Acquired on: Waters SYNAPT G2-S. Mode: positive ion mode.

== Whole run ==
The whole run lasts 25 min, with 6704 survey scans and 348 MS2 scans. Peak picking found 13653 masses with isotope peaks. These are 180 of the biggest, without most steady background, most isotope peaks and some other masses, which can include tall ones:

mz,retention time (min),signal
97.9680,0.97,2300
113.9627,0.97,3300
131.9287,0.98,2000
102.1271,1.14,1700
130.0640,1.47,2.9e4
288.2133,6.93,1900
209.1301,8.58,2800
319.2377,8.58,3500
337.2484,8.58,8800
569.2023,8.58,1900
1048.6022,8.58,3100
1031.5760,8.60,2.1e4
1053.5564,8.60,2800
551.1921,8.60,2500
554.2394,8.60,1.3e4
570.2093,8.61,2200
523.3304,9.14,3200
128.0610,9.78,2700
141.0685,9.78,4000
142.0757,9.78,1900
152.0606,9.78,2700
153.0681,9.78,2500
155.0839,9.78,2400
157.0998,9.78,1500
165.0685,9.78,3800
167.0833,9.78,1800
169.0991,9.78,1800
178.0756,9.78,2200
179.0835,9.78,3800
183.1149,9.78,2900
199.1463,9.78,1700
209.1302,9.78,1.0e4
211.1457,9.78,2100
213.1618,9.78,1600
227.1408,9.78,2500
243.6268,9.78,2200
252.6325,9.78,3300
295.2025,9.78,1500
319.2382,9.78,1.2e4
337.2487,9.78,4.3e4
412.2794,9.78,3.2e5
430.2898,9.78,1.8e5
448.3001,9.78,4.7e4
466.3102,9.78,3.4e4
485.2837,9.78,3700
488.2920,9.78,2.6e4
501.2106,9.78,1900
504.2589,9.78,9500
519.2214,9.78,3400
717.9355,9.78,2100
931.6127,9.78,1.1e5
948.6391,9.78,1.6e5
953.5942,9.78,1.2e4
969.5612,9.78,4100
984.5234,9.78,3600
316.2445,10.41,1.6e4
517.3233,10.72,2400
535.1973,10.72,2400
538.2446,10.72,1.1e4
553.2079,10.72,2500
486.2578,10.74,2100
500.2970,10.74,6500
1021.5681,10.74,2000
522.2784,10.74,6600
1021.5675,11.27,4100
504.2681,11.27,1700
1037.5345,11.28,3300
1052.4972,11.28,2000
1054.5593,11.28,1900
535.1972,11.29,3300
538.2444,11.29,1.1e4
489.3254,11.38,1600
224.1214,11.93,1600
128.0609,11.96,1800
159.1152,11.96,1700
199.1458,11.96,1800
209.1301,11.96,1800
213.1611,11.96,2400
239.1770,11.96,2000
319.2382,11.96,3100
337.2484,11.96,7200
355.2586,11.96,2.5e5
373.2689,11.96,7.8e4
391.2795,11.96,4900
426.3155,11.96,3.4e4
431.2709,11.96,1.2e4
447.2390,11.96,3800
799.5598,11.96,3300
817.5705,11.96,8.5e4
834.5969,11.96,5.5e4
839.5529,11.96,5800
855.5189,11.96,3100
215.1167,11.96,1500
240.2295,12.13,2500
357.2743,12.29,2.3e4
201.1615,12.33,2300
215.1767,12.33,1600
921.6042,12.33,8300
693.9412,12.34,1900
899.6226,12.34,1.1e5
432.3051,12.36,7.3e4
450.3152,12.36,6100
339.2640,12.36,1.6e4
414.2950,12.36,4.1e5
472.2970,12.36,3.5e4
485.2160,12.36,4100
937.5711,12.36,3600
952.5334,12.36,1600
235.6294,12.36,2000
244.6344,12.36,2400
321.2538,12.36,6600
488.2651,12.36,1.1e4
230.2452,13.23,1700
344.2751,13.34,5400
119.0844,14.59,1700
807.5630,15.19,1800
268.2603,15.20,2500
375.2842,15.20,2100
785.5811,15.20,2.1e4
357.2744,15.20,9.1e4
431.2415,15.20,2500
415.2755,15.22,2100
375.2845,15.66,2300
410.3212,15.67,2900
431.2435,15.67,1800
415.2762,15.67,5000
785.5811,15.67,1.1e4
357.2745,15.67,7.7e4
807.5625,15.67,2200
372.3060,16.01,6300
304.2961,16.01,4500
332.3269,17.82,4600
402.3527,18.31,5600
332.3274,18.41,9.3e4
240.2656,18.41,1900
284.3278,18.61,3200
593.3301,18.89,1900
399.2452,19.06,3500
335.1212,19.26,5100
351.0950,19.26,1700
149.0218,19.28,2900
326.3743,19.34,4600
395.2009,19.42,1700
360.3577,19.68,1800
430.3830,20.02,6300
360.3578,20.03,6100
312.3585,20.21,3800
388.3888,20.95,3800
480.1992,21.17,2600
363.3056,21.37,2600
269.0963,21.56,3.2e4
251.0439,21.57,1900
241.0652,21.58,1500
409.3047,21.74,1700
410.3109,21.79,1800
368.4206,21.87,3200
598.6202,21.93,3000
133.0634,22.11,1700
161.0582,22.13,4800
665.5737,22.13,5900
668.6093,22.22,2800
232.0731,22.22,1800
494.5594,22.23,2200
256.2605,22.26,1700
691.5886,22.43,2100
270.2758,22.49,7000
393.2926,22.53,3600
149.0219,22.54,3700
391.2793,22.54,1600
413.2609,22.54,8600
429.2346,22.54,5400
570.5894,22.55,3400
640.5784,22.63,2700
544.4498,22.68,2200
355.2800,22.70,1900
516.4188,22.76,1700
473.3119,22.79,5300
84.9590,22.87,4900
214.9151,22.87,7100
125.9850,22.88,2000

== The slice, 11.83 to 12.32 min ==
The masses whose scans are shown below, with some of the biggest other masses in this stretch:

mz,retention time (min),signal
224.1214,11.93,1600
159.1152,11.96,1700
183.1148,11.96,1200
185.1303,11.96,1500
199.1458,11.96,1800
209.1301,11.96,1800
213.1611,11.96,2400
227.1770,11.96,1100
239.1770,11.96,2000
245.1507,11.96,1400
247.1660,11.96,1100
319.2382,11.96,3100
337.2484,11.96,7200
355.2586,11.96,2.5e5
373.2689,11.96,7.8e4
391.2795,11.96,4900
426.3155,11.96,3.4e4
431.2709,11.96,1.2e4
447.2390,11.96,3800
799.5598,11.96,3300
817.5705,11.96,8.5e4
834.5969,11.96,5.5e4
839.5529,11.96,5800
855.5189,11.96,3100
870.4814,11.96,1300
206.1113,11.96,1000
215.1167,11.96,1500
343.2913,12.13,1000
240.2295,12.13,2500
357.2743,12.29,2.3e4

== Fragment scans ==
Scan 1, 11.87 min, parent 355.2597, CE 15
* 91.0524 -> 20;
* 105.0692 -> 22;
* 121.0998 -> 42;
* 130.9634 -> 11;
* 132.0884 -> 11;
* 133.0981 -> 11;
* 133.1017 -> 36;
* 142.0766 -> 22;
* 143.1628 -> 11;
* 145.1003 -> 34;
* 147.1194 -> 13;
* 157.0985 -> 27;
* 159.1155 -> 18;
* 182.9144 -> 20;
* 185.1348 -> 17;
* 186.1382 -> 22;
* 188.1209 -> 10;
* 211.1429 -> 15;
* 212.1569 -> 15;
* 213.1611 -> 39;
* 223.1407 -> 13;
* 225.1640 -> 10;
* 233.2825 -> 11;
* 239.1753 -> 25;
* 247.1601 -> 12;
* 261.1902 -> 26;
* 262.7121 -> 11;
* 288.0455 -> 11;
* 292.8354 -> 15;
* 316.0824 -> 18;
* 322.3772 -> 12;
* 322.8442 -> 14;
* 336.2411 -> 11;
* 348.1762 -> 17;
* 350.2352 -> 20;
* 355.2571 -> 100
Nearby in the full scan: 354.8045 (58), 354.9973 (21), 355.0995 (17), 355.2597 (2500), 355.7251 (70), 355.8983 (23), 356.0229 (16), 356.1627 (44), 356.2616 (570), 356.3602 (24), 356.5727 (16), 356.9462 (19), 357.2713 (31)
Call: Candidate ion formulas, none certain: C19H35N2O4+ 0.20.

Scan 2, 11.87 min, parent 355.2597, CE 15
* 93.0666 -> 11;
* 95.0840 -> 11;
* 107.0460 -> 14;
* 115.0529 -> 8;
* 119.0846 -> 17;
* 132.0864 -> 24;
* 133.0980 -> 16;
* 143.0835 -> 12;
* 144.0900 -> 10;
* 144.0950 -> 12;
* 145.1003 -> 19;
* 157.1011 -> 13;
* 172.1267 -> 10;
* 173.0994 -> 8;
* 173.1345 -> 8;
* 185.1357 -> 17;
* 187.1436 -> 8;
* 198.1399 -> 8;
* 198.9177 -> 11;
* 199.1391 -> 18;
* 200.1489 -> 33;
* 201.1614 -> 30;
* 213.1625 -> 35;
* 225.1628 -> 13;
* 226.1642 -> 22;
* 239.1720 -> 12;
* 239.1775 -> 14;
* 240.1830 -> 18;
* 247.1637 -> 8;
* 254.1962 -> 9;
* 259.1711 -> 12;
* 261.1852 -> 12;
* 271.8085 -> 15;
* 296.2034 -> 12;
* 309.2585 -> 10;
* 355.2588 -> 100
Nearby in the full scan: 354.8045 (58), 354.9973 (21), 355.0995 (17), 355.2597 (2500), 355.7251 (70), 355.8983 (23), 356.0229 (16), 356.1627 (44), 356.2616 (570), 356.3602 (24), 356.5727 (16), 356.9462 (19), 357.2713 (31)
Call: Candidate ion formulas, none certain: C19H35N2O4+ 0.19.

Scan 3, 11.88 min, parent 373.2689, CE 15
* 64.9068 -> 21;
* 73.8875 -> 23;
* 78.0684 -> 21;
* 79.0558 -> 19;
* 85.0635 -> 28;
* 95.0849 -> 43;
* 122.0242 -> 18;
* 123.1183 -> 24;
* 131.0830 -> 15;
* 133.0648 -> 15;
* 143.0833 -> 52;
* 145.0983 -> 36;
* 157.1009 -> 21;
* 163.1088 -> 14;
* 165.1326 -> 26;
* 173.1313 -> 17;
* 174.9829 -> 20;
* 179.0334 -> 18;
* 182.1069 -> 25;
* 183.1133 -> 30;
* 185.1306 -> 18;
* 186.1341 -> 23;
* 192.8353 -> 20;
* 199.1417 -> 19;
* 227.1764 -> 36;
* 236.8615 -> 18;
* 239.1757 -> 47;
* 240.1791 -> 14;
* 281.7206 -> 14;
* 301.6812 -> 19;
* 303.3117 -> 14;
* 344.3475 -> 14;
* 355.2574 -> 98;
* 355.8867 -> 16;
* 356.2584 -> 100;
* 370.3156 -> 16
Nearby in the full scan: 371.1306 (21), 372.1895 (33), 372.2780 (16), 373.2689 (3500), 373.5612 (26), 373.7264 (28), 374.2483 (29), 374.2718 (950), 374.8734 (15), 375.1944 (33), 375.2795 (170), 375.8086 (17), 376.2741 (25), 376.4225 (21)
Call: Tentative composition C19H37N2O5+. The call may need more than this one scan.
Peak assignments:
- 355.2574: C19H35N2O4+
- 199.1417: C10H19N2O2+
- 185.1306: C14H17+
- 183.1133: C9H15N2O2+
- 179.0334: C9H7O4+
- 173.1313: C13H17+
- 163.1088: C6H15N2O3+
- 157.1009: C12H13+
- 145.0983: C6H13N2O2+
- 143.0833: C11H11+
- 133.0648: C9H9O+
- 122.0242: C6H4NO2+
- 95.0849: C7H11+
- 85.0635: C5H9O+
- 79.0558: C6H7+

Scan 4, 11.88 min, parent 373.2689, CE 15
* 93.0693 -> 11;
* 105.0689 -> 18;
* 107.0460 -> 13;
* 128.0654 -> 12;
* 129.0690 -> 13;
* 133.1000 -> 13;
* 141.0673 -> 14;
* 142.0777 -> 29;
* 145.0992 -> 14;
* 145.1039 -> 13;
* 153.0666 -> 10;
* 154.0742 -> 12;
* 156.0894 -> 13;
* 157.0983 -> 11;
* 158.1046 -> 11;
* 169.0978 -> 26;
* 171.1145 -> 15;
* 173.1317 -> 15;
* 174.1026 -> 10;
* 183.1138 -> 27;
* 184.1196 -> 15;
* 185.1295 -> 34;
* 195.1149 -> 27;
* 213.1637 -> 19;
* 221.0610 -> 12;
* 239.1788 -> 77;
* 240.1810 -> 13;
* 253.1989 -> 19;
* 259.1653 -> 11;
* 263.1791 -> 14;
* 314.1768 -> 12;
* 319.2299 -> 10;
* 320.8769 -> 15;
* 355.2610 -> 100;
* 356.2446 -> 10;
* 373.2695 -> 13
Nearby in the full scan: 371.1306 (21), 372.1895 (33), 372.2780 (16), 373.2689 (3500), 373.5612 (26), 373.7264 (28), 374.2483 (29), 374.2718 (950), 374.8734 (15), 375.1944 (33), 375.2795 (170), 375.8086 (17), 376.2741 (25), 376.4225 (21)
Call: Losses from the precursor: NH3 to 356.2446. Candidate ion formulas, none certain: C19H37N2O5+ 0.85; C22H38NaO3+ 0.08. The first would be C19H36N2O5 as [M+H]+. If C19H37N2O5+: fragment formulas: 356.2446 C19H34NO5+, 355.2610 C19H35N2O4+, 239.1788 C18H23+, 213.1637 C16H21+, 195.1149 C15H15+, 183.1138 C9H15N2O2+, 173.1317 C13H17+, 171.1145 C13H15+, 169.0978 C8H13N2O2+, 157.0983 C7H13N2O2+, 153.0666 C7H9N2O2+, 145.0992 C11H13+, 133.1000 C10H13+, 129.0690 C10H9+, 107.0460 C2H7N2O3+, 105.0689 C8H9+, 93.0693 C7H9+.

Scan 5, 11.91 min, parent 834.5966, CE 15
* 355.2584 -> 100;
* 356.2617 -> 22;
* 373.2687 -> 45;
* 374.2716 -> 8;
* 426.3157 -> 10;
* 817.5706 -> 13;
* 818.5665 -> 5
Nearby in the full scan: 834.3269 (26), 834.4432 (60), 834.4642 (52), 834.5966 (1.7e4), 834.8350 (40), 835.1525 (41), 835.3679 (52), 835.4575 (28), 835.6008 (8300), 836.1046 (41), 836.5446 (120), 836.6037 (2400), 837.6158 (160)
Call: The ion is C48H84NO10+. Likely class: Steroids and steroid derivatives.
Peak assignments:
- 818.5665: C47H80NO10+
- 817.5706: C48H81O10+
- 373.2687: C24H37O3+
- 355.2584: C24H35O2+

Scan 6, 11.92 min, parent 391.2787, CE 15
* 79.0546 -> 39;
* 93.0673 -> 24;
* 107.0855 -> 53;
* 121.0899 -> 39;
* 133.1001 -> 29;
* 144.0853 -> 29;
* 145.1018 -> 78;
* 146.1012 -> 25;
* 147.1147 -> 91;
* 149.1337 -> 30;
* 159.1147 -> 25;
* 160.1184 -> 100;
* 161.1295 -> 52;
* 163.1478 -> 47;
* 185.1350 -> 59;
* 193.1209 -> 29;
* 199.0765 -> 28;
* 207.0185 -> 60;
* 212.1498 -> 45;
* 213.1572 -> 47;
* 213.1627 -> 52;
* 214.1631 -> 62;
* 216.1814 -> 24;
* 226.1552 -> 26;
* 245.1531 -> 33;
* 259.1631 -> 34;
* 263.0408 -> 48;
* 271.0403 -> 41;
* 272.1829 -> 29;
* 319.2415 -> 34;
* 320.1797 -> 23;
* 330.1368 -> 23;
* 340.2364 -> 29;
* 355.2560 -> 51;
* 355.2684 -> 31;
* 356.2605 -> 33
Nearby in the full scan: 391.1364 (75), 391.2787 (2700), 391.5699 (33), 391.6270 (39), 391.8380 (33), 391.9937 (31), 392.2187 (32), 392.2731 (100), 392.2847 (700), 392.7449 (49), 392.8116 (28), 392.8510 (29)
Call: Tentative composition C24H39O4+. The call may need more than this one scan. Some main peaks are unassigned, so the spectrum may be mixed.

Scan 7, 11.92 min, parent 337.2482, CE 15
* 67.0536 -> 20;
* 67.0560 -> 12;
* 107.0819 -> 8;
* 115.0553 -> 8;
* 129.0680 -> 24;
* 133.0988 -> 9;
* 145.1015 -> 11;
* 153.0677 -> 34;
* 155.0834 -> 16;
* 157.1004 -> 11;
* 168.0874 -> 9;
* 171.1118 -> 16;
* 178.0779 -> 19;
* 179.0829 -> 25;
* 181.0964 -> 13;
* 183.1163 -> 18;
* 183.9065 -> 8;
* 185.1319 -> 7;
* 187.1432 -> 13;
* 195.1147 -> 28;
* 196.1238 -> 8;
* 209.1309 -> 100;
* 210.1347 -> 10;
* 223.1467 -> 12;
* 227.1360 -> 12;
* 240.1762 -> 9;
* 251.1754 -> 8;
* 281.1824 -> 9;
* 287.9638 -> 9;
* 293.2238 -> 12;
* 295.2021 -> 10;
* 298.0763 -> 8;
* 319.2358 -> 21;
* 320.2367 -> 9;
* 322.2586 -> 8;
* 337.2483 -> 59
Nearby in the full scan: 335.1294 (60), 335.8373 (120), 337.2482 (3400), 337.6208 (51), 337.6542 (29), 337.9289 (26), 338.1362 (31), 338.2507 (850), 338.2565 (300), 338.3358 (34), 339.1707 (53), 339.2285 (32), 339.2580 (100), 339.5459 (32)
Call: Ion C19H33N2O3+; neutral C19H32N2O3, RDBE 5; structure open.
Peak assignments:
- 337.2483: precursor
- 319.2358: C19H31N2O2+
- 295.2021: C16H27N2O3+
- 293.2238: C17H29N2O2+
- 281.1824: C15H25N2O3+
- 240.1762: C17H22N+
- 227.1360: C11H19N2O3+
- 223.1467: C17H19+
- 209.1309: C16H17+
- 187.1432: C9H19N2O2+
- 185.1319: C14H17+
- 183.1163: C14H15+
- 181.0964: C9H13N2O2+
- 171.1118: C8H15N2O2+
- 157.1004: C12H13+
- 155.0834: C12H11+
- 153.0677: C12H9+
- 145.1015: C11H13+
- 133.0988: C10H13+
- 129.0680: C10H9+
- 115.0553: C9H7+
- 107.0819: C3H11N2O2+
- 67.0536: C5H7+

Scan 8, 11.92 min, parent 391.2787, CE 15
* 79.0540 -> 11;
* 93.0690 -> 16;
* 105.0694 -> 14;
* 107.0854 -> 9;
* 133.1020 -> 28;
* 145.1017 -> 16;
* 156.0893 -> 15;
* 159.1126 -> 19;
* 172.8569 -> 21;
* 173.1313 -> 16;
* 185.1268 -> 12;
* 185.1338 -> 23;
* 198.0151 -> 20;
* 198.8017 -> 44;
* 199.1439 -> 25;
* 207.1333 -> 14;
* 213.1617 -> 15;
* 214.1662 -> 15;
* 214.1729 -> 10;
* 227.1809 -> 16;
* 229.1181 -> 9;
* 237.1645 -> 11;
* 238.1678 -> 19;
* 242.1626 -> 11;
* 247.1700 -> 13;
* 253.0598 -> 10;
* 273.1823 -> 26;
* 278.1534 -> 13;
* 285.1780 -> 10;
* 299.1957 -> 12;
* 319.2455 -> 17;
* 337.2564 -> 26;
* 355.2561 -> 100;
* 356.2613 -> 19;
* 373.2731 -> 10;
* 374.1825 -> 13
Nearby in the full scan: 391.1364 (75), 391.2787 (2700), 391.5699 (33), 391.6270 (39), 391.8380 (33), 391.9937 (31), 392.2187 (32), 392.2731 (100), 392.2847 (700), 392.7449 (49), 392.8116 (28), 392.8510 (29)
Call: Tentative composition C24H39O4+. The call may need more than this one scan. Some main peaks are unassigned, so the spectrum may be mixed.

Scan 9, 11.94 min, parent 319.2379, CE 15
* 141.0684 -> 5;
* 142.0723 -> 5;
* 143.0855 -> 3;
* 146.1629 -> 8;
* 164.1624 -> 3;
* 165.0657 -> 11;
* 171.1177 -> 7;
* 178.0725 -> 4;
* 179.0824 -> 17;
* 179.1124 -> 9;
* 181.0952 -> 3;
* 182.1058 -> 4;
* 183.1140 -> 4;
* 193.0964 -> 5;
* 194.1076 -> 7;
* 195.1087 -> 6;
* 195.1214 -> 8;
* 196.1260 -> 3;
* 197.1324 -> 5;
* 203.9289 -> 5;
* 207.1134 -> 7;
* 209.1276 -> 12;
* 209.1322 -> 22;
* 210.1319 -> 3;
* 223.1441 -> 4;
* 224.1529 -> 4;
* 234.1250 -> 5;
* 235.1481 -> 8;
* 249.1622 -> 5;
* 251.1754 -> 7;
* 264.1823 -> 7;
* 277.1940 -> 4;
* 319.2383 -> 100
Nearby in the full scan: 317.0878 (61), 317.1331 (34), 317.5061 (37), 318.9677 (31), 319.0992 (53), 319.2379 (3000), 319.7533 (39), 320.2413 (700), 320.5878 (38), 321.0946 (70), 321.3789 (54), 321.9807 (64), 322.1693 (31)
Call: Elutes with scan 7, whose fragments include this mass, so it may be a piece broken off in the ion source. Going by this scan only: Losses from the precursor: C5H8 to 251.1754. Small ions: 146.1629 C7H20N3+. Candidate ion formulas, none certain: C19H31N2O2+ 0.17.

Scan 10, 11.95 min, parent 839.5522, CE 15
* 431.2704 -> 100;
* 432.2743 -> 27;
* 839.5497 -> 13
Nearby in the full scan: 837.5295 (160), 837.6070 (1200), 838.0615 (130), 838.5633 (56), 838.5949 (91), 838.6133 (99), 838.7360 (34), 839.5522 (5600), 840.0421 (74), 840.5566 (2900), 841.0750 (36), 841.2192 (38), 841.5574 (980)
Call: Comes out with scan 5, and the two masses fit one molecule, C48H80O10, as [M+NH4]+ there and [M+Na]+ here. The ion is then C48H80NaO10+.

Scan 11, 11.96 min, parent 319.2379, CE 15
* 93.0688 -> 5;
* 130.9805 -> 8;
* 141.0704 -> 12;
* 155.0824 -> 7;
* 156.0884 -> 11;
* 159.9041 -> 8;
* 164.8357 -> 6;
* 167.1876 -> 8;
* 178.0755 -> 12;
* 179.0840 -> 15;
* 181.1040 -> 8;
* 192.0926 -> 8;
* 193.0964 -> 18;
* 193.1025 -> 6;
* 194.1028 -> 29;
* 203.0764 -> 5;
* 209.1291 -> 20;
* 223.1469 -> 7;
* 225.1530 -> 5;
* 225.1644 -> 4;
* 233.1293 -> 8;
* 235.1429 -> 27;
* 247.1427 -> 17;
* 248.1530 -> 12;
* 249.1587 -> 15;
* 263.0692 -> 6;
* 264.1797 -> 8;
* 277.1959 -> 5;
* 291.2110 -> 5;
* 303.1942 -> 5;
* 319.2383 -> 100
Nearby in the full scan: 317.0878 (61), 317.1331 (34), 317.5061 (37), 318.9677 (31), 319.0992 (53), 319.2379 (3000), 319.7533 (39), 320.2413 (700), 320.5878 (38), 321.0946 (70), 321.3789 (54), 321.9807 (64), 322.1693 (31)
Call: Appears at about the same time as scan 7, whose fragments include this mass, so it may be a piece formed before the scan. Without that clue: Candidate ion formulas, none certain: C19H31N2O2+ 0.47.

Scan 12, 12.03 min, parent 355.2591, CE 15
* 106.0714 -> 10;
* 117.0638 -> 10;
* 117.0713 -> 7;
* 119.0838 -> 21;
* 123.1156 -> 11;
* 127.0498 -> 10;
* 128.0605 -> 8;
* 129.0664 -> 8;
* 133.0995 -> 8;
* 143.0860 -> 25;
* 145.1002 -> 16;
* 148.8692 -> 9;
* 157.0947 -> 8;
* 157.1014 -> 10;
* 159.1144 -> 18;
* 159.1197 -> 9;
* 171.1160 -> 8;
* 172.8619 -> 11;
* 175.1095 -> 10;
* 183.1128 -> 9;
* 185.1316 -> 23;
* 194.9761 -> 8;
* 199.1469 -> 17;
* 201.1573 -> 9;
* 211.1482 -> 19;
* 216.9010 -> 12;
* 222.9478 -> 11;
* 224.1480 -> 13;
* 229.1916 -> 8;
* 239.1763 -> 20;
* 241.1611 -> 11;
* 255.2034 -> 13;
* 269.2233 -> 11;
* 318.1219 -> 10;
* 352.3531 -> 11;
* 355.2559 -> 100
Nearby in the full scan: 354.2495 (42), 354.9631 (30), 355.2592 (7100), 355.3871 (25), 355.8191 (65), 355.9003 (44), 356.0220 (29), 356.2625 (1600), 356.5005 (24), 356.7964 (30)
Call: Small ions: 117.0638 C4H9N2O2+. Candidate ion formulas, none certain: C19H35N2O4+ 0.42; C24H35O2+ 0.11.

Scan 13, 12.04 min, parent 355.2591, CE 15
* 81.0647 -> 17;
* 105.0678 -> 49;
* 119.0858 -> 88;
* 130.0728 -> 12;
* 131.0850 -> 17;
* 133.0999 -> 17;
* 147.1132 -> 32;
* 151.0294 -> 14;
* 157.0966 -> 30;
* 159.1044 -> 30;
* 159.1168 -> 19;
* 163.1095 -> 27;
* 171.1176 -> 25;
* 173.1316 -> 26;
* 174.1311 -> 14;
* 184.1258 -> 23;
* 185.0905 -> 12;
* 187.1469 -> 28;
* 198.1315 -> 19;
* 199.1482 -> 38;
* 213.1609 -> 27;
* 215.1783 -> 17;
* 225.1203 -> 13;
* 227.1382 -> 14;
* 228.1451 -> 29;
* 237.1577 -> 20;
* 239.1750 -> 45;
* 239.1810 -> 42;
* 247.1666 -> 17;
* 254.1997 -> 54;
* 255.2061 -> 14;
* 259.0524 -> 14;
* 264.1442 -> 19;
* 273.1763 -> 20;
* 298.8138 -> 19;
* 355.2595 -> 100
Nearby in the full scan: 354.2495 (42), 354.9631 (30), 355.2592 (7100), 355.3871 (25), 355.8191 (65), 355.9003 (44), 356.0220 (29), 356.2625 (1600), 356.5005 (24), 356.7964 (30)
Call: Candidate ion formulas, none certain: C19H35N2O4+ 0.85. The first would be C19H34N2O4 as [M+H]+. If C19H35N2O4+: assigned product ions: 255.2061 C14H27N2O2+, 239.1810 C18H23+, 239.1750 C13H23N2O2+, 237.1577 C13H21N2O2+, 227.1382 C11H19N2O3+, 225.1203 C11H17N2O3+, 215.1783 C16H23+, 187.1469 C14H19+, 185.0905 C8H13N2O3+, 173.1316 C13H17+, 171.1176 C13H15+, 163.1095 C11H15O+, 159.1168 C12H15+, 157.0966 C7H13N2O2+, 147.1132 C6H15N2O2+, 133.0999 C10H13+, 131.0850 C10H11+, 119.0858 C9H11+, 105.0678 C8H9+.

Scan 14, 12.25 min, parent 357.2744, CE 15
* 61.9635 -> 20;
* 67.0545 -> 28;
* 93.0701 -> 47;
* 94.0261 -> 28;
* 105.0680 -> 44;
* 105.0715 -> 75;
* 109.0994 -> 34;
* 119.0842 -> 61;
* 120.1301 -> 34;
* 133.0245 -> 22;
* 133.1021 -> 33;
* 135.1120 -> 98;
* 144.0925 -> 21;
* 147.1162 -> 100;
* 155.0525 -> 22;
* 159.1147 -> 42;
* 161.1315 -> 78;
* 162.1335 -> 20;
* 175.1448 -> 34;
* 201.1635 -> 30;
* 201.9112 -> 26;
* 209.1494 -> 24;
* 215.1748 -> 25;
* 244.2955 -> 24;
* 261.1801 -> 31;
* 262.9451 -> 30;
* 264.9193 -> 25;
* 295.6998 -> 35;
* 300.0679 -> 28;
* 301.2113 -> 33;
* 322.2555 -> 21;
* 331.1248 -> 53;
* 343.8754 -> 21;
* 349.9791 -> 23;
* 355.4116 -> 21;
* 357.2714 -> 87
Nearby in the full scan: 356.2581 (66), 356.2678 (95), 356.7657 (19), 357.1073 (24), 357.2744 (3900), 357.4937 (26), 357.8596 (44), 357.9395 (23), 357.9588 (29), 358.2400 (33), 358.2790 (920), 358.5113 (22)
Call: Losses from the precursor: C4H8 to 301.2113. Small ions: 93.0701 C7H9+, 67.0545 C5H7+. Candidate ion formulas, none certain: C19H37N2O4+ 0.43.

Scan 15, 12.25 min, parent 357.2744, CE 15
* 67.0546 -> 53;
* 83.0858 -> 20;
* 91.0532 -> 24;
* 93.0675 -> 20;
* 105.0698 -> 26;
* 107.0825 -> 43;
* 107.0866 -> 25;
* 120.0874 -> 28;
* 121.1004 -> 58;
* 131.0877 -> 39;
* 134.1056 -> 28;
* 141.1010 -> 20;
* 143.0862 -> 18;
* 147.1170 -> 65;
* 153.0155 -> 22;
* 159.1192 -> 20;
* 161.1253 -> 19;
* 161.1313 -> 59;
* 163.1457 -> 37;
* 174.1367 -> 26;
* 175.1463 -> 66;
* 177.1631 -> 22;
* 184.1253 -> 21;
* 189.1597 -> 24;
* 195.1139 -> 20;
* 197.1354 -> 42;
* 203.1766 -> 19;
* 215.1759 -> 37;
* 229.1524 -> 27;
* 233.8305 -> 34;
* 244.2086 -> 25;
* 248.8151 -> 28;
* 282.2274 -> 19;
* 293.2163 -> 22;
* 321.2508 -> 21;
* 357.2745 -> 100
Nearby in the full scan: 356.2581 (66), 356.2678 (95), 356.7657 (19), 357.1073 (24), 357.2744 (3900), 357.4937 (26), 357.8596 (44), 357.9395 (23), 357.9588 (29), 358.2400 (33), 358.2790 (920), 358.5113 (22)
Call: Tentatively the lipid FA 22:3 (C22H38O2, [M+Na]+).
Peak assignments:
- 357.2745: precursor
- 177.1631: C13H21+
- 161.1313: C12H17+
- 147.1170: C11H15+
- 143.0862: C11H11+
- 121.1004: C9H13+
- 107.0866: C8H11+
- 105.0698: C8H9+
- 83.0858: C6H11+
- 67.0546: C5H7+

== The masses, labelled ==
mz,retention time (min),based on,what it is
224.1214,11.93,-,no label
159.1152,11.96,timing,probably an in-source fragment of the molecule that gives 391.2795 (tentatively C24H39O4+)
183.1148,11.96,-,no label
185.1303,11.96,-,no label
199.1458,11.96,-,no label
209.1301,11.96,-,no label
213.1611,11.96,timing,probably an in-source fragment of the molecule that gives 391.2795 (tentatively C24H39O4+)
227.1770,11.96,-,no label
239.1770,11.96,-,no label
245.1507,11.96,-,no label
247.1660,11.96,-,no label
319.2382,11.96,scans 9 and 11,no label
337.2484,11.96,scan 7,C19H33N2O3+
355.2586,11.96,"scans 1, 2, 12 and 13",no label
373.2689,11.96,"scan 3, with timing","C19H37N2O5+, probably an in-source fragment of the molecule that gives 834.5969 (C48H80O10)"
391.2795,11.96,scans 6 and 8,tentatively C24H39O4+ (the spectrum may be mixed)
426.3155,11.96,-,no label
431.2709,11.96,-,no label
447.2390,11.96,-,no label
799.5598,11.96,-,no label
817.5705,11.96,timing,probably [M+H]+ of the molecule that gives 834.5969 (C48H80O10)
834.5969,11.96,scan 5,"C48H84NO10+, which with 817.5705, 839.5529 and 373.2689 fits [M+NH4]+ of C48H80O10"
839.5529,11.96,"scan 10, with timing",probably [M+Na]+ of the molecule that gives 834.5969 (C48H80O10)
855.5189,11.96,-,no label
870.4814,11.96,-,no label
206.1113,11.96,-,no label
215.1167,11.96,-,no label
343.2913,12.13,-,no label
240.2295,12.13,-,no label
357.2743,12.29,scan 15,"tentatively FA 22:3, C22H38O2 [M+Na]+"

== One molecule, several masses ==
- At 11.96 min, 4 masses probably come from one molecule, C48H80O10: 834.5969 [M+NH4]+, 817.5705 [M+H]+, 839.5529 [M+Na]+ and 373.2689 fragment.